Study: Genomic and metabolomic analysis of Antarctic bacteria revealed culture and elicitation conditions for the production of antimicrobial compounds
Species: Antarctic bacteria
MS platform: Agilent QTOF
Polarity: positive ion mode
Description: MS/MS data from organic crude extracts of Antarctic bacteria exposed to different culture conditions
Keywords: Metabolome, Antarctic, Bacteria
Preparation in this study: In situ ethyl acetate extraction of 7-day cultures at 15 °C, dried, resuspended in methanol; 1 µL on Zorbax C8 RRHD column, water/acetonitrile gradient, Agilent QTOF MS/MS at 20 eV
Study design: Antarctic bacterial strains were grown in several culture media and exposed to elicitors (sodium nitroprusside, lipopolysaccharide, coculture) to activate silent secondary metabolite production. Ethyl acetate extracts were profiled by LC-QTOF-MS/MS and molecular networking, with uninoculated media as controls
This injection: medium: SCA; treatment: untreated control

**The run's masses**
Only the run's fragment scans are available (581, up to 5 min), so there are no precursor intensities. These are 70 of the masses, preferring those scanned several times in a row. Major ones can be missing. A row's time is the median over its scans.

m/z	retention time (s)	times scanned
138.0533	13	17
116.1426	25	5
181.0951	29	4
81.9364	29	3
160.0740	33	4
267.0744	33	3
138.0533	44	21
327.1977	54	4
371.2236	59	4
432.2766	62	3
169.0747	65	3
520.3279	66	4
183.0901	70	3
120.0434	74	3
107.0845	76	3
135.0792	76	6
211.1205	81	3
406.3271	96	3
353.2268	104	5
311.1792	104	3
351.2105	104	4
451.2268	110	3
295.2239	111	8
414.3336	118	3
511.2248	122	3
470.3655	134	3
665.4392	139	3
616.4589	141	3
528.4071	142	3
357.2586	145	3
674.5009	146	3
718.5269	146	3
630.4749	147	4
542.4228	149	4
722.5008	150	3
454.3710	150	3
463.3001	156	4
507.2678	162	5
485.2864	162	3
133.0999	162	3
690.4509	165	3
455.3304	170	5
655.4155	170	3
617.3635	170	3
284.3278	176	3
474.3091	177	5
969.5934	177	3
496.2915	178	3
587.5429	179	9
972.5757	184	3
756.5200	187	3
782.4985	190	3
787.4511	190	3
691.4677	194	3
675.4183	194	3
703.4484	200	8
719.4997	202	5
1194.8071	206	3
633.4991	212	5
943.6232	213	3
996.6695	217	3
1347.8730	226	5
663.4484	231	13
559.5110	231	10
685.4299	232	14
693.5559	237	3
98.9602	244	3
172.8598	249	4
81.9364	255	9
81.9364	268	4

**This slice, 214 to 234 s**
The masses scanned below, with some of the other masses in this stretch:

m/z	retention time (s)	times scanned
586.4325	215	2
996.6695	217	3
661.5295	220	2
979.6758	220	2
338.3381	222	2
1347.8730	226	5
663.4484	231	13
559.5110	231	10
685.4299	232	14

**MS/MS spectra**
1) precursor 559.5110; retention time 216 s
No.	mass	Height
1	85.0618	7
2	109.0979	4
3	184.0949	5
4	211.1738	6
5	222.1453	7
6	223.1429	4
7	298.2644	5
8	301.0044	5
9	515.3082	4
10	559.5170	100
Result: Ion formula C34H68N2NaO2+; adduct and structure open. This ion alone may not settle the call.

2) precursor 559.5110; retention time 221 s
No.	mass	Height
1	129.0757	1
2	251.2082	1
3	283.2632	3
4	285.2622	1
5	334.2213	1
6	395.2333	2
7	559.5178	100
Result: Tentative composition C34H68N2NaO2+. This ion alone may not settle the call.

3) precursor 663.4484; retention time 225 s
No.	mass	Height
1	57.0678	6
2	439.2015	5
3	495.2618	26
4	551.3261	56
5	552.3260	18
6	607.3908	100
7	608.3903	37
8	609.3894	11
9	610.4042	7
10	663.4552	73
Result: C42H64O4P+; most likely C42H63O4P as [M+H]+. No structure assigned. This scan alone may not settle the call.
Chance of each structure for C42H63O4P [M+H]+: Tris(2,4-di-tert-butylphenyl)phosphate, CC(C)(C)c1ccc(OP(=O)(Oc2ccc(C(C)(C)C)cc2C(C)(C)C)Oc2ccc(C(C)(C)C)cc2C(C)(C)C)c(C(C)(C)C)c1, p=0.15 | tris(2,6-ditert-butylphenyl) phosphate, CC(C)(C)c1cccc(C(C)(C)C)c1OP(=O)(Oc1c(C(C)(C)C)cccc1C(C)(C)C)Oc1c(C(C)(C)C)cccc1C(C)(C)C, p=0.04 | something else, p=0.81
Peaks: 439.2015 = C26H32O4P+ | 495.2618 = C30H40O4P+ | 551.3261 = C34H48O4P+ | 607.3908 = C38H56O4P+ | 663.4552 = precursor

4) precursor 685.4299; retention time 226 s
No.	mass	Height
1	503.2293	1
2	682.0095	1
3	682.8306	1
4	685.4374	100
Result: Appears at about the same time as scan 3, and together they fit one molecule, C42H63O4P, as [M+H]+ there and [M+Na]+ here. That would make the ion C42H63NaO4P+.

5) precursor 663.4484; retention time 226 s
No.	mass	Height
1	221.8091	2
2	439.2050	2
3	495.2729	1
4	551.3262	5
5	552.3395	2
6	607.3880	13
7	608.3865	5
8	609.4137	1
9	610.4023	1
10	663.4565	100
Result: Tentative composition C42H64O4P+. This scan alone may not settle the call.
Chance of each structure for C42H63O4P [M+H]+: Tris(2,4-di-tert-butylphenyl)phosphate, CC(C)(C)c1ccc(OP(=O)(Oc2ccc(C(C)(C)C)cc2C(C)(C)C)Oc2ccc(C(C)(C)C)cc2C(C)(C)C)c(C(C)(C)C)c1, p=0.20 | CC(C)(C)c1cc(OP(=O)(Oc2ccc(C(C)(C)C)cc2C(C)(C)C)Oc2ccc(C(C)(C)C)cc2C(C)(C)C)cc(C(C)(C)C)c1, p=0.04 | tris(2,6-ditert-butylphenyl) phosphate, CC(C)(C)c1cccc(C(C)(C)C)c1OP(=O)(Oc1c(C(C)(C)C)cccc1C(C)(C)C)Oc1c(C(C)(C)C)cccc1C(C)(C)C, p=0.04 | tris(2,5-ditert-butylphenyl) phosphate, CC(C)(C)c1ccc(C(C)(C)C)c(OP(=O)(Oc2cc(C(C)(C)C)ccc2C(C)(C)C)Oc2cc(C(C)(C)C)ccc2C(C)(C)C)c1, p=0.04 | something else, p=0.68
Peaks: 439.2050 = C26H32O4P+ | 551.3262 = C34H48O4P+ | 607.3880 = C38H56O4P+ | 663.4565 = precursor

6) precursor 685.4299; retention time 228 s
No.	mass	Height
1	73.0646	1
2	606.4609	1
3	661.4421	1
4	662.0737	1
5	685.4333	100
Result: Elutes with scan 3, and the two masses fit one molecule, C42H63O4P, as [M+H]+ there and [M+Na]+ here. The ion is then C42H63NaO4P+.

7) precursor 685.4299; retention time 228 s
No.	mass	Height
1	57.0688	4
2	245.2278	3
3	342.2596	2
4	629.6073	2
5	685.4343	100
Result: Elutes with scan 3, and the two masses fit one molecule, C42H63O4P, as [M+H]+ there and [M+Na]+ here. Likely Tris(2,4-di-tert-butylphenyl)phosphate, CC(C)(C)c1ccc(OP(=O)(Oc2ccc(C(C)(C)C)cc2C(C)(C)C)Oc2ccc(C(C)(C)C)cc2C(C)(C)C)c(C(C)(C)C)c1 (C42H63O4P, [M+Na]+). Class: Organic phosphoric acids and derivatives. This ion alone may not settle the call.
Peaks: 57.0688 = C4H9+ (*C(C)(C)C) | 245.2278 = C18H29+ | 685.4343 = precursor

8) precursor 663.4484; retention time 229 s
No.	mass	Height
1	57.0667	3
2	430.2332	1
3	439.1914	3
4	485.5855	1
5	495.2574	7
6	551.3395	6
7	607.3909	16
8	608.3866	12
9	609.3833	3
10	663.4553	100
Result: Elutes with scan 7, and the two masses fit one molecule, C42H63O4P, as [M+Na]+ there and [M+H]+ here. That would make the ion C42H64O4P+.

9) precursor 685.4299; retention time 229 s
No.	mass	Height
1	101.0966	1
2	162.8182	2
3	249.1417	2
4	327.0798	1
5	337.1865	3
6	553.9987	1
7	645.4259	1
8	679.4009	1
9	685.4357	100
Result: Comes out with scan 3, and the two masses fit one molecule, C42H63O4P, as [M+H]+ there and [M+Na]+ here. Likely Tris(2,4-di-tert-butylphenyl)phosphate, CC(C)(C)c1ccc(OP(=O)(Oc2ccc(C(C)(C)C)cc2C(C)(C)C)Oc2ccc(C(C)(C)C)cc2C(C)(C)C)c(C(C)(C)C)c1 (C42H63O4P, [M+Na]+). Class: Organic phosphoric acids and derivatives. This ion alone may not settle the call.
Peaks: 101.0966 = C6H13O+ | 337.1865 = C17H31NaO3P+ | 685.4357 = precursor

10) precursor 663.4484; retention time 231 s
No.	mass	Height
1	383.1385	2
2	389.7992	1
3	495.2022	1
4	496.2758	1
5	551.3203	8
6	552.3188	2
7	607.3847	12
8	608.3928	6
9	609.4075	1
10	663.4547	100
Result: Comes out with scan 7, and the two masses fit one molecule, C42H63O4P, as [M+Na]+ there and [M+H]+ here. Likely Tris(2,4-di-tert-butylphenyl)phosphate, CC(C)(C)c1ccc(OP(=O)(Oc2ccc(C(C)(C)C)cc2C(C)(C)C)Oc2ccc(C(C)(C)C)cc2C(C)(C)C)c(C(C)(C)C)c1 (C42H63O4P, [M+H]+). Class: Organic phosphoric acids and derivatives.
Chance of each structure for C42H63O4P [M+H]+: Tris(2,4-di-tert-butylphenyl)phosphate, CC(C)(C)c1ccc(OP(=O)(Oc2ccc(C(C)(C)C)cc2C(C)(C)C)Oc2ccc(C(C)(C)C)cc2C(C)(C)C)c(C(C)(C)C)c1, p=0.84 | something else, p=0.16
Peaks: 383.1385 = C22H24O4P+ | 607.3847 = C38H56O4P+ | 609.4075 = C38H58O4P+ | 663.4547 = precursor

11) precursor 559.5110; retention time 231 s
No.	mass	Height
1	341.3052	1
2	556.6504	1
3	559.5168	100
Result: Tentatively N-[2-(hexadecanoylamino)ethyl]hexadecanamide, CCCCCCCCCCCCCCCC(=O)NCCNC(=O)CCCCCCCCCCCCCCC or a related isomer (C34H68N2O2, [M+Na]+). Class: Fatty Acyls. This ion alone may not settle the call.

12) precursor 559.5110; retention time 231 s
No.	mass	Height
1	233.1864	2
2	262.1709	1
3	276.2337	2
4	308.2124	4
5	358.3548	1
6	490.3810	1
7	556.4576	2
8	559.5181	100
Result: Ion formula C34H68N2NaO2+; adduct and structure open. This ion alone may not settle the call.

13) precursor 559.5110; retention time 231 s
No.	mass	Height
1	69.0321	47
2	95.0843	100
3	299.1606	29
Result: Tentatively N-[2-(hexadecanoylamino)ethyl]hexadecanamide, CCCCCCCCCCCCCCCC(=O)NCCNC(=O)CCCCCCCCCCCCCCC or a related isomer (C34H68N2O2, [M+Na]+). This ion alone may not settle the call.

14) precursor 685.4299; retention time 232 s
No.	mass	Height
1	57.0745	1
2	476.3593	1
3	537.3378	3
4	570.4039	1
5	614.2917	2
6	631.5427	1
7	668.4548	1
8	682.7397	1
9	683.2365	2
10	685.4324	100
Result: Comes out with scan 3, and the two masses fit one molecule, C42H63O4P, as [M+H]+ there and [M+Na]+ here. The ion is then C42H63NaO4P+.

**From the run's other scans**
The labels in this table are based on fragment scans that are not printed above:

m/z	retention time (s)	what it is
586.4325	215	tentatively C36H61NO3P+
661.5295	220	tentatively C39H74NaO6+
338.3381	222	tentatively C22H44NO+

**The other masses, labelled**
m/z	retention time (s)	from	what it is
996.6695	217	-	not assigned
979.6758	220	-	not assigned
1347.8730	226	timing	probably [2M+Na]+ of the molecule that gives 663.4484 (likely Tris(2,4-di-tert-butylphenyl)phosphate), usually a lab contaminant
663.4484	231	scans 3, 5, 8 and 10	likely Tris(2,4-di-tert-butylphenyl)phosphate, C42H63O4P [M+H]+, usually a lab contaminant
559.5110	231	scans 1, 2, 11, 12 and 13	tentatively N-[2-(hexadecanoylamino)ethyl]hexadecanamide or an isomer, C34H68N2O2 [M+Na]+, usually a lab contaminant
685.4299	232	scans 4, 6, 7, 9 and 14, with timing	probably [M+Na]+ of the molecule that gives 663.4484 (likely Tris(2,4-di-tert-butylphenyl)phosphate), usually a lab contaminant

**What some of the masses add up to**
- At 231 s, 3 masses probably come from one molecule, likely Tris(2,4-di-tert-butylphenyl)phosphate (C42H63O4P), usually a lab contaminant: 663.4484 [M+H]+, 685.4299 [M+Na]+ and 1347.8730 [2M+Na]+.